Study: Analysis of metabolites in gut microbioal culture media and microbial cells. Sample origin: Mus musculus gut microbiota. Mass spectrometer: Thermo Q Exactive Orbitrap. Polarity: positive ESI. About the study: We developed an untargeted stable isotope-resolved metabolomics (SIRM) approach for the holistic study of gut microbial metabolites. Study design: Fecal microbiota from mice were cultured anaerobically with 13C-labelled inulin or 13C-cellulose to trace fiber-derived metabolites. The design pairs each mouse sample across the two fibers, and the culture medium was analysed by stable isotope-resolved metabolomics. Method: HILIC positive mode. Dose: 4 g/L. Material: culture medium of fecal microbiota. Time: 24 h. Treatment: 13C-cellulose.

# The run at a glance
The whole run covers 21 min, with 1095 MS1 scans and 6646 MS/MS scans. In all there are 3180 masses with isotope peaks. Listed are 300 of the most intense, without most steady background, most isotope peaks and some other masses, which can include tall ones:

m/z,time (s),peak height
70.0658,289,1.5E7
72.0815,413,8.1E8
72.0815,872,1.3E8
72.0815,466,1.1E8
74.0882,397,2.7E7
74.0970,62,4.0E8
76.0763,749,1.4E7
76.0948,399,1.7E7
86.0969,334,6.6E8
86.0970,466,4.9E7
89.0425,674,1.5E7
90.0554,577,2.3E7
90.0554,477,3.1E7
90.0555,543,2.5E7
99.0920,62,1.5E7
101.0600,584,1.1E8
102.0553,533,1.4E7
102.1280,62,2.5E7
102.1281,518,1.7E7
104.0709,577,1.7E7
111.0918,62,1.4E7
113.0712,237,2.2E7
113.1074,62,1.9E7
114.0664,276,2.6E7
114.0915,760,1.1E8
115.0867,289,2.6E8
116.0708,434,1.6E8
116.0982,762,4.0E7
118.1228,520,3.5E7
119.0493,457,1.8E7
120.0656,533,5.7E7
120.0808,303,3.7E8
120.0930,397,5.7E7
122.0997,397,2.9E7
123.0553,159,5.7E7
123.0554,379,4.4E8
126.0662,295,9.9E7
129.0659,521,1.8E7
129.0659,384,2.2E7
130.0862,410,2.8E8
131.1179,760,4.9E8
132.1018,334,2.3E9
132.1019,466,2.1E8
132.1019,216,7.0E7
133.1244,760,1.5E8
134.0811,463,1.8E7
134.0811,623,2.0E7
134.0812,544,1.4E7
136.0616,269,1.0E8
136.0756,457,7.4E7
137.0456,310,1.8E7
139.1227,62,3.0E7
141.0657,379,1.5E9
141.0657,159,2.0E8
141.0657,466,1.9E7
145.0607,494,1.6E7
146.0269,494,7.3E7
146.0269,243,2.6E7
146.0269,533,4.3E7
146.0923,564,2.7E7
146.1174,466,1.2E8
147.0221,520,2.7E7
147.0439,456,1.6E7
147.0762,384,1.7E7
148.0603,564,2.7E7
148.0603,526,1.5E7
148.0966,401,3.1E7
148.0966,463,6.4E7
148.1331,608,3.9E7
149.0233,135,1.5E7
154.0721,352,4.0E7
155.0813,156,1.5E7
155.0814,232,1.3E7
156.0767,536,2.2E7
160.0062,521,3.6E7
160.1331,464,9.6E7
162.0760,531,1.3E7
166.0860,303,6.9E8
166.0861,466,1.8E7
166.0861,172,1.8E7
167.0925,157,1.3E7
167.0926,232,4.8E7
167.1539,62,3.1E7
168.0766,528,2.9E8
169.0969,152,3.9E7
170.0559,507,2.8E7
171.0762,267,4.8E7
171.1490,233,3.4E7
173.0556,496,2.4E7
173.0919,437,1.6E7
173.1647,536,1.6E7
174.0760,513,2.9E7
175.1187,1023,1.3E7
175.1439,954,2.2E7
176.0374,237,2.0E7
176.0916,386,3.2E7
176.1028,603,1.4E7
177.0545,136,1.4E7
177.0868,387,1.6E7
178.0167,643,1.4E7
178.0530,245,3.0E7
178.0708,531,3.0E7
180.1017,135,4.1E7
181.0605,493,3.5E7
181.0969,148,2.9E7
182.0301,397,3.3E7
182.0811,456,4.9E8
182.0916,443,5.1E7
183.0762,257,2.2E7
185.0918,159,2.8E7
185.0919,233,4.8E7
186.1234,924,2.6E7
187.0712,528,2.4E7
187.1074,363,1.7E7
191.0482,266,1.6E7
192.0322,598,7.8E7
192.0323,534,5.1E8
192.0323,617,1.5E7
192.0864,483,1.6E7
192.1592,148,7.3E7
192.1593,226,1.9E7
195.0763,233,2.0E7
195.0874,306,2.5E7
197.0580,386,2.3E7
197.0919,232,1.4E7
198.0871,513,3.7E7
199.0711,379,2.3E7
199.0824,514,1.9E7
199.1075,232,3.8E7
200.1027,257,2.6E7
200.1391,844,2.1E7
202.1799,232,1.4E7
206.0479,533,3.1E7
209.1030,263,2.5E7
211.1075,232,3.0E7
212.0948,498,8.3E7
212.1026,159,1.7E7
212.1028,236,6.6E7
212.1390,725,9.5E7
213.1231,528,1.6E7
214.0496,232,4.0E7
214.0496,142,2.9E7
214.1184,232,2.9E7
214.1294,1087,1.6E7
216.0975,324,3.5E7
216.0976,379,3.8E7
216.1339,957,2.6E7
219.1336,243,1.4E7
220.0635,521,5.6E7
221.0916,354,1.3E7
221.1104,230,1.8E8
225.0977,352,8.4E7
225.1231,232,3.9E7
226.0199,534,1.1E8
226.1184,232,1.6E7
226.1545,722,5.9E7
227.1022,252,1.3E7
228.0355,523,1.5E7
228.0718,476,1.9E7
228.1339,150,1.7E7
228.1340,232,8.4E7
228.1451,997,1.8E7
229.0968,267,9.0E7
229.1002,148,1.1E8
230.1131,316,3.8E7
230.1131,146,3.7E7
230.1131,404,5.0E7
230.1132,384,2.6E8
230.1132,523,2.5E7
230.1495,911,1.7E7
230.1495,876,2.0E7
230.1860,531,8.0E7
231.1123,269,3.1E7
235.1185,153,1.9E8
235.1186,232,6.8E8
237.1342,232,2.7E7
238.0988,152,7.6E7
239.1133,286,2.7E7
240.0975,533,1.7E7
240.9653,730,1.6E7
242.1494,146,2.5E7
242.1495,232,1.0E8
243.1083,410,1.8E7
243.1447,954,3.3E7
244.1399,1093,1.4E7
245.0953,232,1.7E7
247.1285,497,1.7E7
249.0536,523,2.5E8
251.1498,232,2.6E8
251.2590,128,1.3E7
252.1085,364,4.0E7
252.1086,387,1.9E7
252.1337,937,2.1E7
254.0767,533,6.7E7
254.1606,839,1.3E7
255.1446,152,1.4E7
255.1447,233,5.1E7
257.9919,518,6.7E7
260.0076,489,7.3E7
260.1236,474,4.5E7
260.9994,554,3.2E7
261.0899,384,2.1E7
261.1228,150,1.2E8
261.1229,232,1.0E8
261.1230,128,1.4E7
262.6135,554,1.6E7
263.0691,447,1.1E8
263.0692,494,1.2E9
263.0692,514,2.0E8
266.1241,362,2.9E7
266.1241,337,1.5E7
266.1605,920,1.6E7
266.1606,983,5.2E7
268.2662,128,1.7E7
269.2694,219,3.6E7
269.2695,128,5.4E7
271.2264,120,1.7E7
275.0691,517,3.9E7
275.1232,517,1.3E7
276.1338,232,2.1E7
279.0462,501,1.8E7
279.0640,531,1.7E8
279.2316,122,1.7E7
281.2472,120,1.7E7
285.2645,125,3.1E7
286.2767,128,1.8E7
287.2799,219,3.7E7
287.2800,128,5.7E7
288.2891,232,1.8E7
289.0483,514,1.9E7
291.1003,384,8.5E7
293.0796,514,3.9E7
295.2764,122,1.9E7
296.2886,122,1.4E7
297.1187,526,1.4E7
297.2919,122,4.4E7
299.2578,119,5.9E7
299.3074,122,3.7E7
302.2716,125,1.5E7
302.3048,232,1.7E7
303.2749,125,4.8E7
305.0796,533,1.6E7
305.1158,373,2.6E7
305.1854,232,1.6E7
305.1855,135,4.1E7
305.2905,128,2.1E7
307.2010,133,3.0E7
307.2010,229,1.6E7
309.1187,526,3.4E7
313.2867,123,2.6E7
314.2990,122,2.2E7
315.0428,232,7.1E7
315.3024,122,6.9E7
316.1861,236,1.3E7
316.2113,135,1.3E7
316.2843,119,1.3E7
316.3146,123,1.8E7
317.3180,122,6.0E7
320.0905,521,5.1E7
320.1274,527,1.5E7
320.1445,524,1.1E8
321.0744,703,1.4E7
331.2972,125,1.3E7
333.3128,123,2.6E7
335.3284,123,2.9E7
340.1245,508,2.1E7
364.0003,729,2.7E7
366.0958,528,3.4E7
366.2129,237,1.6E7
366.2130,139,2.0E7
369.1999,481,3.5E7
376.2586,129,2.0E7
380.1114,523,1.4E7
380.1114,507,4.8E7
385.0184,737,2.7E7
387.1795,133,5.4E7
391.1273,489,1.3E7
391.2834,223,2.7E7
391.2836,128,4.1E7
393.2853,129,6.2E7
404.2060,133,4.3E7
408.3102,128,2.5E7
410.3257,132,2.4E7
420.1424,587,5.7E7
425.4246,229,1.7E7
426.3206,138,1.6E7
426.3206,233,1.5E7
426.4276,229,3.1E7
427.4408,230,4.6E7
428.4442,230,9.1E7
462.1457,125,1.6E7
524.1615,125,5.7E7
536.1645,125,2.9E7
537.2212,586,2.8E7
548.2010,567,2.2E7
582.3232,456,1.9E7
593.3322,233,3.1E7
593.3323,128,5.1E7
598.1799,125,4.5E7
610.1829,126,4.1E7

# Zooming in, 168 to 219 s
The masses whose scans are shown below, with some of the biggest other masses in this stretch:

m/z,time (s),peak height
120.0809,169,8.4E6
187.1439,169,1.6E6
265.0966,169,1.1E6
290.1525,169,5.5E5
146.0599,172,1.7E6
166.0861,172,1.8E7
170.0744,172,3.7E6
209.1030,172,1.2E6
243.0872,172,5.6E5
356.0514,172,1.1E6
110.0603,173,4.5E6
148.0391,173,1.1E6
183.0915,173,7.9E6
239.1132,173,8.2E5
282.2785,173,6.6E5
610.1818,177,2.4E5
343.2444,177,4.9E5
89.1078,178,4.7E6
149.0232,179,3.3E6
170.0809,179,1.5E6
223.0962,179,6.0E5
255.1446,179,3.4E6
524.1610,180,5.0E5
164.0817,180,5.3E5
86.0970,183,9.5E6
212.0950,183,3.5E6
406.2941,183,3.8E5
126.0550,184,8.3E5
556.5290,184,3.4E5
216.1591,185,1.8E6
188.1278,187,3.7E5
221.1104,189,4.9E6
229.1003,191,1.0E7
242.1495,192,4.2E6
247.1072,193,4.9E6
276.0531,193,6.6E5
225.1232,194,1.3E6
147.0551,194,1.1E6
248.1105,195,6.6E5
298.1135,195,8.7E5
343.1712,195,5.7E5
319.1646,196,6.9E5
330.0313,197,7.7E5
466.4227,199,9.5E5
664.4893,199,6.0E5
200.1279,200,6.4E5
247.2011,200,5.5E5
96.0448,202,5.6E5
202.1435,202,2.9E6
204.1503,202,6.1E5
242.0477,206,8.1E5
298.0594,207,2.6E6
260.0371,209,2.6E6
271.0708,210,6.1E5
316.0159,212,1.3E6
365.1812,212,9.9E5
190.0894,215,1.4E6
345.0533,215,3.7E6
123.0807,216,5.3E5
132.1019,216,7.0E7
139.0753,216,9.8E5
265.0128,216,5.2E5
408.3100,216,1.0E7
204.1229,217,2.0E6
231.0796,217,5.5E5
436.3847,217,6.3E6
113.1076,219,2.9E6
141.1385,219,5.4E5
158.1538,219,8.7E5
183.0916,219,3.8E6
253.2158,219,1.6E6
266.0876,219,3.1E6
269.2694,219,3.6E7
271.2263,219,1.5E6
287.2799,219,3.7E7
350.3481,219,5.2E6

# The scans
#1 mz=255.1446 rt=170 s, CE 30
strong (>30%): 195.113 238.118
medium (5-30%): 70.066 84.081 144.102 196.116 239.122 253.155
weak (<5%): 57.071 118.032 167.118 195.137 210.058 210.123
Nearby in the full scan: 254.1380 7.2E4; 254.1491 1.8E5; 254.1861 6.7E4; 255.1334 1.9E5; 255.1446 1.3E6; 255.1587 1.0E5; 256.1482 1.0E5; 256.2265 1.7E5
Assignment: Likely formula C11H18N4O3 ([M+H]+, ion C11H19N4O3+). Confidence 0.75.
Structure candidates for C11H18N4O3 [M+H]+, most likely first: NC(=O)NCCCC1NC(=O)C2CCCN2C1=O (in silico): 0.22; not listed: 0.78
Fragment ions: 238.118 = C11H16N3O3+ (loss of NH3); 195.113 = C10H15N2O2+ (loss of CH4N2O); 144.102 = C7H14NO2+; 84.081 = C5H10N+; 70.066 = C4H8N+

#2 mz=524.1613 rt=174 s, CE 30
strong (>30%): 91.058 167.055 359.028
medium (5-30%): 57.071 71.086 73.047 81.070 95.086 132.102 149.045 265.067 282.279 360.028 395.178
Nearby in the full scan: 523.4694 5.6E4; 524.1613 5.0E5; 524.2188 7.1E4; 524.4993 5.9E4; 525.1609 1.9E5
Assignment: Likely siloxane background ion. Confidence 0.95.

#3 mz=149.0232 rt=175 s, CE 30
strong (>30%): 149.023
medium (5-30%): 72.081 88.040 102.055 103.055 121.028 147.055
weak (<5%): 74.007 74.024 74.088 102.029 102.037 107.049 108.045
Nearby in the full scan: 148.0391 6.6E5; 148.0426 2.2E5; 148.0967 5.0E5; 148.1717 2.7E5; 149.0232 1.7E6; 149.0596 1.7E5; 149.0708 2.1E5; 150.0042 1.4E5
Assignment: Best ion formula, uncertain: C8H5O3+.

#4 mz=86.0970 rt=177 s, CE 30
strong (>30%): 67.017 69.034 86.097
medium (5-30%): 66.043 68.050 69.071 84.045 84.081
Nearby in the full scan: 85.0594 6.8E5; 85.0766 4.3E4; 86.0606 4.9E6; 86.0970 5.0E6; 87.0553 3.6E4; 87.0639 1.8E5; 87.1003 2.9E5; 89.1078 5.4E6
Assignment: Best ion formula, uncertain: C5H12N+.

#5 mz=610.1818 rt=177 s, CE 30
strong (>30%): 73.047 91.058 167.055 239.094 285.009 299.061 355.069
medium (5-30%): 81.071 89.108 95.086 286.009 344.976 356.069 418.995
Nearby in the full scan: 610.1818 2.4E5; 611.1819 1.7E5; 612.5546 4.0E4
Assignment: Likely siloxane background ion. Confidence 0.95.

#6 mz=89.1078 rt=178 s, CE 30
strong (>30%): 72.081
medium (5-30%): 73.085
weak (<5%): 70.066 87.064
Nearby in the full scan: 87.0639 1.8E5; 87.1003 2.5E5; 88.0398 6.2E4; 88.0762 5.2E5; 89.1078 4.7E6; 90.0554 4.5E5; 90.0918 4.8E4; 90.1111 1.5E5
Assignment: Likely formula C4H12N2 ([M+H]+, ion C4H13N2+). Confidence 0.81. Class: Organonitrogen compounds.
Structure candidates for C4H12N2 [M+H]+, most likely first: Putrescine, NCCCCN: 0.11; 1,1-Dimethylethylenediamine, CN(C)CCN: 0.05; N-Ethylethylenediamine, CCNCCN: 0.03; not listed: 0.81
Fragment ions: 72.081 = C4H10N+ (loss of NH3)

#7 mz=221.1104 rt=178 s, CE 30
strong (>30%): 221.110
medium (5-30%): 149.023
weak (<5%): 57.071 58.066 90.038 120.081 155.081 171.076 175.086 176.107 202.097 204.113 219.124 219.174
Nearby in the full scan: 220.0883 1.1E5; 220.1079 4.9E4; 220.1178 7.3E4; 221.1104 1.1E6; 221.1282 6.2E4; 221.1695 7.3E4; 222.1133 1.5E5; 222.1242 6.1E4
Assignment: Ion formula C12H17N2S+; adduct and structure open. This scan alone may not settle the call.

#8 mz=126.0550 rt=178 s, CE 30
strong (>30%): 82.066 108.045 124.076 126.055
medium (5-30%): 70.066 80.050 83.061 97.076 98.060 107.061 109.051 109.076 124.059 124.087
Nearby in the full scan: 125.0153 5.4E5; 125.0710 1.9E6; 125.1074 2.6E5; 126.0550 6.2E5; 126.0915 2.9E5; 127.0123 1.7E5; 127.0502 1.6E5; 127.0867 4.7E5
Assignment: Likely formula C6H7NO2 ([M+H]+, ion C6H8NO2+). Confidence 0.91.
Fragment ions: 126.055 = precursor; 108.045 = C6H6NO+ (loss of H2O); 98.060 = C5H8NO+ (loss of CO); 82.066 = C5H8N+ (loss of CO2); 80.050 = C5H6N+ (loss of CH2O2); 70.066 = C4H8N+ (loss of C2O2)

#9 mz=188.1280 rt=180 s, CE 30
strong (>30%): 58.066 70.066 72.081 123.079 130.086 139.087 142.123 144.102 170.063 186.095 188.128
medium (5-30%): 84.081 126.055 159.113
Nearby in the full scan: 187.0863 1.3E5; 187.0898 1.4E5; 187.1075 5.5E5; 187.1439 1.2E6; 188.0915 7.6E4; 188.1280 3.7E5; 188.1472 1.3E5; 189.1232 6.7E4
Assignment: Likely formula C9H17NO3 ([M+H]+, ion C9H18NO3+). Confidence 0.87.
Fragment ions: 188.128 = precursor; 144.102 = C7H14NO2+ (loss of C2H4O); 142.123 = C8H16NO+ (loss of CH2O2); 130.086 = C6H12NO2+ (loss of C3H6O); 126.055 = C6H8NO2+; 84.081 = C5H10N+; 72.081 = C4H10N+; 70.066 = C4H8N+; 58.066 = C3H8N+

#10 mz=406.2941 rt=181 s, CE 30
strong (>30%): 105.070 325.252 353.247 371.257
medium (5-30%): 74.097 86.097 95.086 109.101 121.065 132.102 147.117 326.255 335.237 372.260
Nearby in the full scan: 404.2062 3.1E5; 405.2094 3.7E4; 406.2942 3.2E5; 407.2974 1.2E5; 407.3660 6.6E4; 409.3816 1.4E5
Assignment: Likely formula C24H36O4 ([M+NH4]+, ion C24H40NO4+). Confidence 0.96. Class: Steroids and steroid derivatives.
Structure candidates for C24H36O4 [M+NH4]+, most likely first: 3,12-Diketocholanic acid, CC(CCC(=O)O)C1CCC2C3CCC4CC(=O)CCC4(C)C3CC(=O)C12C: 0.24; 3,7-Diketocholanic acid, CC(CCC(=O)O)C1CCC2C3C(=O)CC4CC(=O)CCC4(C)C3CCC12C: 0.04; not listed: 0.72
Fragment ions: 371.257 = C24H35O3+ (loss of H2O + NH3); 353.247 = C24H33O2+ (loss of 2 H2O + NH3); 335.237 = C24H31O+; 325.252 = C23H33O+; 147.117 = C11H15+; 121.065 = C8H9O+; 109.101 = C8H13+; 105.070 = C8H9+; 95.086 = C7H11+

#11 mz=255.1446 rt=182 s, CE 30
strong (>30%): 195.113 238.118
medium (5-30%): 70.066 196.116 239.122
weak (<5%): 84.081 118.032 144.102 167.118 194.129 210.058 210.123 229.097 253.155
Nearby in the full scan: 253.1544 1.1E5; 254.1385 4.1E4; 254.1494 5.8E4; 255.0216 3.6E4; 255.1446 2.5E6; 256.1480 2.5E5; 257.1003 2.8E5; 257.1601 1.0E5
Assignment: Likely formula C11H18N4O3 ([M+H]+, ion C11H19N4O3+). Confidence 0.79.
Structure candidates for C11H18N4O3 [M+H]+, most likely first: NC(=O)NCCCC1NC(=O)C2CCCN2C1=O (in silico): 0.20; not listed: 0.80
Fragment ions: 238.118 = C11H16N3O3+ (loss of NH3); 195.113 = C10H15N2O2+ (loss of CH4N2O); 70.066 = C4H8N+

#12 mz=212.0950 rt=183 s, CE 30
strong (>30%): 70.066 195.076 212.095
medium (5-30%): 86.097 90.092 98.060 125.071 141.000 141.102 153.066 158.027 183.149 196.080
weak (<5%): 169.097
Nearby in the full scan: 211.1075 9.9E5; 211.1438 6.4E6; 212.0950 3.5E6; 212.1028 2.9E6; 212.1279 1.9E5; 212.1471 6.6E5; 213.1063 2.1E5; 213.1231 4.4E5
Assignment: Best ion formula, uncertain: C7H18NO4S+. This spectrum alone may not be enough to confirm it. The spectrum may be mixed.

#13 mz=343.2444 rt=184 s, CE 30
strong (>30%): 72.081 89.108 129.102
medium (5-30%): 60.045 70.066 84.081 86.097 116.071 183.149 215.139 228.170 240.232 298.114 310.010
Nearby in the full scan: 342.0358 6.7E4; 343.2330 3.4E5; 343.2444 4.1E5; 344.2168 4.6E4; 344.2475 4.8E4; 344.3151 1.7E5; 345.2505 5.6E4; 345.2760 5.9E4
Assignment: Ranked ion formulas (unconfirmed): C15H31N6O3+ 0.13. Low-mass fragments fit 116.071 C5H10NO2+, 89.108 C4H13N2+, 86.097 C5H12N+, 84.081 C5H10N+, 72.081 C4H10N+, 70.066 C4H8N+, 60.045 C2H6NO+. Often a marker: 84.081 (lysine or pipecolate immonium); isomers are possible.

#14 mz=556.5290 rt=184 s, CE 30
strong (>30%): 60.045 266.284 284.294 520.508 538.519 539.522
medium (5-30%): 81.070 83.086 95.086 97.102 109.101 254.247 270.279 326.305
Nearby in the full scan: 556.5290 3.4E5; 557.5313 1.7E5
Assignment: Likely formula C34H69NO4 ([M+H]+, ion C34H70NO4+). Confidence 0.96.
Fragment ions: 538.519 = C34H68NO3+ (loss of H2O); 520.508 = C34H66NO2+ (loss of 2 H2O); 326.305 = C20H40NO2+; 284.294 = C18H38NO+; 270.279 = C17H36NO+; 266.284 = C18H36N+; 254.247 = C16H32NO+; 109.101 = C8H13+; 97.102 = C7H13+; 95.086 = C7H11+; 83.086 = C6H11+; 81.070 = C6H9+; 60.045 = C2H6NO+

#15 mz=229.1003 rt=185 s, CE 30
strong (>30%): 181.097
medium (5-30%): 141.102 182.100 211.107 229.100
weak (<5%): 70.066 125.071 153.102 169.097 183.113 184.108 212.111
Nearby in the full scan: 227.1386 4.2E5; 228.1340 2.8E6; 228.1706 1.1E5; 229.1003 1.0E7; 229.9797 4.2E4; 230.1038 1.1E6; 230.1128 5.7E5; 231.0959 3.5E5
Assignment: Ion formula C10H17N2O2S+; adduct and structure open. Confidence 1.00.
Fragment ions: 229.100 = precursor; 181.097 = C9H13N2O2+ (loss of CH4S); 169.097 = C8H13N2O2+ (loss of C2H4S); 141.102 = C7H13N2O+ (loss of C3H4OS)

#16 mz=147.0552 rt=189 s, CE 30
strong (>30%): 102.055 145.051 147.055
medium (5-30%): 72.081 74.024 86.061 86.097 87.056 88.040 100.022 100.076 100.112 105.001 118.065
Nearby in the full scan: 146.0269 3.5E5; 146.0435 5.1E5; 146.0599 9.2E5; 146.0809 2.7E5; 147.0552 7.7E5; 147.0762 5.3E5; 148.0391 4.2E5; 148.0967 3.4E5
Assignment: Low-mass fragments fit 74.024 C2H4NO2+, 72.081 C4H10N+.

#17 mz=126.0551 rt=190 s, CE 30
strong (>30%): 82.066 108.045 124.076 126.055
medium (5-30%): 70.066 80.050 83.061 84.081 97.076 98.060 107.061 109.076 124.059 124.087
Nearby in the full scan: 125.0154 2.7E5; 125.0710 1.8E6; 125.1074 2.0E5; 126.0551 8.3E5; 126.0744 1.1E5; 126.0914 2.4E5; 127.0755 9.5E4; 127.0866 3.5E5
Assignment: Likely formula C6H7NO2 ([M+H]+, ion C6H8NO2+). Confidence 0.91.
Fragment ions: 126.055 = precursor; 108.045 = C6H6NO+ (loss of H2O); 98.060 = C5H8NO+ (loss of CO); 82.066 = C5H8N+ (loss of CO2); 80.050 = C5H6N+ (loss of CH2O2); 70.066 = C4H8N+ (loss of C2O2)

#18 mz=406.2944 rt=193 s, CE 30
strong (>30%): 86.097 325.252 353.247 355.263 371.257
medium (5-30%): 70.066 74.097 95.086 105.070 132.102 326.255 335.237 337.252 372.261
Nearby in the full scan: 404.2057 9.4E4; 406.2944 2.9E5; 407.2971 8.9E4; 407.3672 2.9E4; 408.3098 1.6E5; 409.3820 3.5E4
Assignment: Ion formula C24H40NO4+; adduct and structure open. Confidence 0.99. Class: Steroids and steroid derivatives.
Fragment ions: 371.257 = C24H35O3+ (loss of H2O + NH3); 353.247 = C24H33O2+ (loss of 2 H2O + NH3); 335.237 = C24H31O+; 325.252 = C23H33O+; 105.070 = C8H9+; 95.086 = C7H11+

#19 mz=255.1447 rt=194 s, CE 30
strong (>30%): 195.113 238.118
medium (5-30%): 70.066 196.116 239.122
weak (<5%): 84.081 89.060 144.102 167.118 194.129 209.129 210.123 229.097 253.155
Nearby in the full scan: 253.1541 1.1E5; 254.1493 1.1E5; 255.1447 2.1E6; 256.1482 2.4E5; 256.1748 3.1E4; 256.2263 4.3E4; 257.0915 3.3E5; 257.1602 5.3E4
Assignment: Likely formula C11H18N4O3 ([M+H]+, ion C11H19N4O3+). Confidence 0.77.
Structure candidates for C11H18N4O3 [M+H]+, most likely first: NC(=O)NCCCC1NC(=O)C2CCCN2C1=O (in silico): 0.22; not listed: 0.78
Fragment ions: 238.118 = C11H16N3O3+ (loss of NH3); 195.113 = C10H15N2O2+ (loss of CH4N2O); 70.066 = C4H8N+

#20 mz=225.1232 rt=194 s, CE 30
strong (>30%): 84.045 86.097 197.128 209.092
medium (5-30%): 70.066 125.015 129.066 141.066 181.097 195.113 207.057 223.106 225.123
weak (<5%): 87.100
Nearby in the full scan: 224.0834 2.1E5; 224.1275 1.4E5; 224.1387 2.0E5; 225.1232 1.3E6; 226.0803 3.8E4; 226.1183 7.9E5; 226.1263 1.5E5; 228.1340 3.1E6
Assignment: Likely formula C11H16N2O3 ([M+H]+, ion C11H17N2O3+). Confidence 0.82.
Fragment ions: 225.123 = precursor; 209.092 = C10H13N2O3+ (loss of CH4); 197.128 = C10H17N2O2+ (loss of CO); 195.113 = C10H15N2O2+ (loss of CH2O); 181.097 = C9H13N2O2+ (loss of C2H4O); 141.066 = C6H9N2O2+ (loss of C5H8O); 129.066 = C5H9N2O2+ (loss of C6H8O); 86.097 = C5H12N+; 84.045 = C4H6NO+; 70.066 = C4H8N+

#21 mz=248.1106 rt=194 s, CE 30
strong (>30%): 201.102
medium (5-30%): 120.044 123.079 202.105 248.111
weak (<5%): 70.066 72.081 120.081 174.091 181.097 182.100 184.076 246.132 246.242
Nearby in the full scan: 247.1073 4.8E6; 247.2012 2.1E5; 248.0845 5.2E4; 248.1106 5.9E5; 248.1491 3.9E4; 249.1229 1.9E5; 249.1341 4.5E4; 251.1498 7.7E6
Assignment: Best ion formula, uncertain: C13H15N2O3+. What was isolated is the M+1 isotope of that ion. Confidence 0.79.

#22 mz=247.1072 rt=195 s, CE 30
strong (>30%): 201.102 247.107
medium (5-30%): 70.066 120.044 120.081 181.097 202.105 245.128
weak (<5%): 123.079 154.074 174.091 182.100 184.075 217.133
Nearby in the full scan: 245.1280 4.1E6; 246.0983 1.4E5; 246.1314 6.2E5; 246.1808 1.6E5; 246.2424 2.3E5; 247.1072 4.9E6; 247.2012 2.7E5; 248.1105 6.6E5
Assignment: Best ion formula, uncertain: C13H15N2O3+. Confidence 0.81.
Fragment ions: 247.107 = precursor; 201.102 = C12H13N2O+ (loss of CH2O2); 184.075 = C12H10NO+ (loss of CH5NO2); 181.097 = C9H13N2O2+ (loss of C4H2O); 120.081 = C8H10N+; 120.044 = C7H6NO+; 70.066 = C4H8N+

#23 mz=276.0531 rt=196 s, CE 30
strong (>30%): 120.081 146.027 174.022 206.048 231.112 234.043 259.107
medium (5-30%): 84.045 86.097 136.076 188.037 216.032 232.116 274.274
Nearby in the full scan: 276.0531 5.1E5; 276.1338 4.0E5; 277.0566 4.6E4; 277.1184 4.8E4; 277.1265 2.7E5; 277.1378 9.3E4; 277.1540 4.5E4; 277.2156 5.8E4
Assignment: Precursor loses C2H2O to 234.043, C2H4O2 to 216.032. Low-mass fragments fit 120.081 C8H10N+, 86.097 C5H12N+, 84.045 C4H6NO+. Often a marker: 120.081 (phenylalanine immonium), 84.045 (glutamate or glutamine fragment); isomers are possible.

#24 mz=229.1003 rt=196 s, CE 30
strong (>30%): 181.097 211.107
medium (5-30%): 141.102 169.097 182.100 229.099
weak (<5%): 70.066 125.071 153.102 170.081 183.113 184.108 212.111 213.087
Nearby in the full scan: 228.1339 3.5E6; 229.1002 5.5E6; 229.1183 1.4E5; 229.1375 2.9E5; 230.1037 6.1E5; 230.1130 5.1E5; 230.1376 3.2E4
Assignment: Likely formula C10H16N2O2S ([M+H]+, ion C10H17N2O2S+). Confidence 0.99. Class: Carboxylic acids and derivatives.
Structure candidates for C10H16N2O2S [M+H]+, most likely first: cyclo(methionylpropyl), CSCCC1NC(=O)C2CCCN2C1=O: 0.31; not listed: 0.69
Fragment ions: 229.099 = precursor; 181.097 = C9H13N2O2+ (loss of CH4S); 169.097 = C8H13N2O2+ (loss of C2H4S); 141.102 = C7H13N2O+ (loss of C3H4OS); 125.071 = C6H9N2O+

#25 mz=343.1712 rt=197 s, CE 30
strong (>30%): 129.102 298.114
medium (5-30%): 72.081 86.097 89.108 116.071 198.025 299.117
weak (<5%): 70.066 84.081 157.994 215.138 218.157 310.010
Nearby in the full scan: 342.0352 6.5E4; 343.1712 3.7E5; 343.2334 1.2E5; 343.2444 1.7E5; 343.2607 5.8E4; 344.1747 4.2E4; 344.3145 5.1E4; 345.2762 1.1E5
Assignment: Precursor loses C2H7N to 298.114. Low-mass fragments fit 116.071 C5H10NO2+, 89.108 C4H13N2+, 86.097 C5H12N+, 72.081 C4H10N+.

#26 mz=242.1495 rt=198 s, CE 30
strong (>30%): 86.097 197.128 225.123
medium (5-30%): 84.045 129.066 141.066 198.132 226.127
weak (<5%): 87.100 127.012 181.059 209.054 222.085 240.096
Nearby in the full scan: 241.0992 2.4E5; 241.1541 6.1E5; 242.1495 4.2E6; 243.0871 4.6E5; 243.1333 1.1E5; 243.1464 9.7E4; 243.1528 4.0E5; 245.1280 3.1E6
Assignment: Tentatively CC(C)CC1NC(=O)C(CCC(N)=O)NC1=O or a related isomer (C11H19N3O3, [M+H]+). Confidence 0.62.
Fragment ions: 225.123 = C11H17N2O3+ (loss of NH3); 197.128 = C10H17N2O2+ (loss of CH3NO); 141.066 = C6H9N2O2+; 129.066 = C5H9N2O2+; 86.097 = C5H12N+; 84.045 = C4H6NO+

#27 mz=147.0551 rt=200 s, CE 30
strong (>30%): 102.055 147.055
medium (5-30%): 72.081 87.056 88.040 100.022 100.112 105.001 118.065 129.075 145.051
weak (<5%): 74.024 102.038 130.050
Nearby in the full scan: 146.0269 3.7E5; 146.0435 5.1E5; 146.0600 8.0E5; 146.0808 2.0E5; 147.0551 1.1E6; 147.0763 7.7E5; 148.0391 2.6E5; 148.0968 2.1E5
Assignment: Low-mass fragments fit 74.024 C2H4NO2+, 72.081 C4H10N+.

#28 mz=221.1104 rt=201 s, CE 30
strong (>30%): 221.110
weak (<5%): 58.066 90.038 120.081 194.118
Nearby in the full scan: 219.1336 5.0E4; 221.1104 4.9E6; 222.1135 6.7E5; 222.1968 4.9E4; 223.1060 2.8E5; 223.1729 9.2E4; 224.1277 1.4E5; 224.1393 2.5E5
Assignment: Xylazine, Cc1cccc(C)c1NC1=NCCCS1; C12H16N2S, [M+H]+. No standard was run. Confidence 0.93. Class: Benzene and substituted derivatives.
Structure candidates for C12H16N2S [M+H]+, most likely first: Xylazine, Cc1cccc(C)c1NC1=NCCCS1: 0.93; not listed: 0.07
Fragment ions: 221.110 = precursor; 120.081 = C8H10N+; 90.038 = C3H8NS+; 58.066 = C3H8N+

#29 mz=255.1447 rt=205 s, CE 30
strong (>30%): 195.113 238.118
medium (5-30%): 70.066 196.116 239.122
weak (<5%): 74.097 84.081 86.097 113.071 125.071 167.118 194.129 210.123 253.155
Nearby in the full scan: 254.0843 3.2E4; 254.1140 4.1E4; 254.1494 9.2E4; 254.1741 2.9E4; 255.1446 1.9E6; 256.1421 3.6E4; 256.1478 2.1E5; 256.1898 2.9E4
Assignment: Likely formula C11H18N4O3 ([M+H]+, ion C11H19N4O3+). Confidence 0.79.
Structure candidates for C11H18N4O3 [M+H]+, most likely first: NC(=O)NCCCC1NC(=O)C2CCCN2C1=O (in silico): 0.20; not listed: 0.80
Fragment ions: 238.118 = C11H16N3O3+ (loss of NH3); 195.113 = C10H15N2O2+ (loss of CH4N2O); 70.066 = C4H8N+

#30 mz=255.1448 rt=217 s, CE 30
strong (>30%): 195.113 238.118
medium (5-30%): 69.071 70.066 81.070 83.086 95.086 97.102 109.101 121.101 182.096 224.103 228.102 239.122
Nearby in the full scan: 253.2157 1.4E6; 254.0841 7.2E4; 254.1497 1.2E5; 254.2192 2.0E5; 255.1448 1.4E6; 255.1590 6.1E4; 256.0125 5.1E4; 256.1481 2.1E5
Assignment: Best ion formula, uncertain: C11H19N4O3+. Confidence 0.60.
Fragment ions: 238.118 = C11H16N3O3+ (loss of NH3); 224.103 = C10H14N3O3+ (loss of CH5N); 195.113 = C10H15N2O2+ (loss of CH4N2O); 121.101 = C9H13+; 109.101 = C8H13+; 97.102 = C7H13+; 95.086 = C7H11+; 83.086 = C6H11+; 81.070 = C6H9+; 70.066 = C4H8N+; 69.071 = C5H9+

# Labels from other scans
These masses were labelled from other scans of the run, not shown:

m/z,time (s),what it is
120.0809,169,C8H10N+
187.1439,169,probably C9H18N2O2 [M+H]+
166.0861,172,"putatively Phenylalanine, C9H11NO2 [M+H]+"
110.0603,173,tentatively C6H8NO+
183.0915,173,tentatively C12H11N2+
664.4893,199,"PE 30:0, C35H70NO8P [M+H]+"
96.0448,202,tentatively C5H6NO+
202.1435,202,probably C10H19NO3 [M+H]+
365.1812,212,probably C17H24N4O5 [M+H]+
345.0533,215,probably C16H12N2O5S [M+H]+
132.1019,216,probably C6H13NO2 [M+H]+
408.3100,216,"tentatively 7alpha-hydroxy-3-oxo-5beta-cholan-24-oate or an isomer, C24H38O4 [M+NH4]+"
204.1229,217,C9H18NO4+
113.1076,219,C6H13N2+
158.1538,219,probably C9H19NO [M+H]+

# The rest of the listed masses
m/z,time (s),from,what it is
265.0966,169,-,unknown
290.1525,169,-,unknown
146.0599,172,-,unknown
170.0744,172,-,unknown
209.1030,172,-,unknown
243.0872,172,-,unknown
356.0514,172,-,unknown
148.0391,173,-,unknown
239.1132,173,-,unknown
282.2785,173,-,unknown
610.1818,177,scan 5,probably a siloxane background ion
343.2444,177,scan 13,unknown
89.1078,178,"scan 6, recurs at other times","probably C4H12N2 [M+H]+ (perhaps background, or a peak's tail)"
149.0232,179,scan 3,tentatively C8H5O3+
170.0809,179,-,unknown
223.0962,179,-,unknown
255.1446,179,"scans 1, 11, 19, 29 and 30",probably C11H18N4O3 [M+H]+
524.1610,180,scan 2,probably a siloxane background ion
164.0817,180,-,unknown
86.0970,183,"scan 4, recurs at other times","tentatively C5H12N+ (perhaps background, or a peak's tail)"
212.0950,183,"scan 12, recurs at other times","tentatively C7H18NO4S+ (the spectrum may be mixed) (perhaps background, or a peak's tail)"
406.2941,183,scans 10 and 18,probably C24H36O4 [M+NH4]+
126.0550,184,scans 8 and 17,probably C6H7NO2 [M+H]+
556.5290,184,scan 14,probably C34H69NO4 [M+H]+
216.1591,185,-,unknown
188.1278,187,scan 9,probably C9H17NO3 [M+H]+
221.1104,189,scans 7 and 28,"Xylazine, C12H16N2S [M+H]+"
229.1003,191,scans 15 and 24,probably C10H16N2O2S [M+H]+
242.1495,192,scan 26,"tentatively CC(C)CC1NC(=O)C(CCC(N)=O)NC1=O or an isomer, C11H19N3O3 [M+H]+"
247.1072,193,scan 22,tentatively C13H15N2O3+
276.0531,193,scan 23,unknown
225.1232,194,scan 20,probably C11H16N2O3 [M+H]+
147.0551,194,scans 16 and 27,unknown
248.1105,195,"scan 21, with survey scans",probably an isotope peak of 247.1072
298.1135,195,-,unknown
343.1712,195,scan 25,unknown
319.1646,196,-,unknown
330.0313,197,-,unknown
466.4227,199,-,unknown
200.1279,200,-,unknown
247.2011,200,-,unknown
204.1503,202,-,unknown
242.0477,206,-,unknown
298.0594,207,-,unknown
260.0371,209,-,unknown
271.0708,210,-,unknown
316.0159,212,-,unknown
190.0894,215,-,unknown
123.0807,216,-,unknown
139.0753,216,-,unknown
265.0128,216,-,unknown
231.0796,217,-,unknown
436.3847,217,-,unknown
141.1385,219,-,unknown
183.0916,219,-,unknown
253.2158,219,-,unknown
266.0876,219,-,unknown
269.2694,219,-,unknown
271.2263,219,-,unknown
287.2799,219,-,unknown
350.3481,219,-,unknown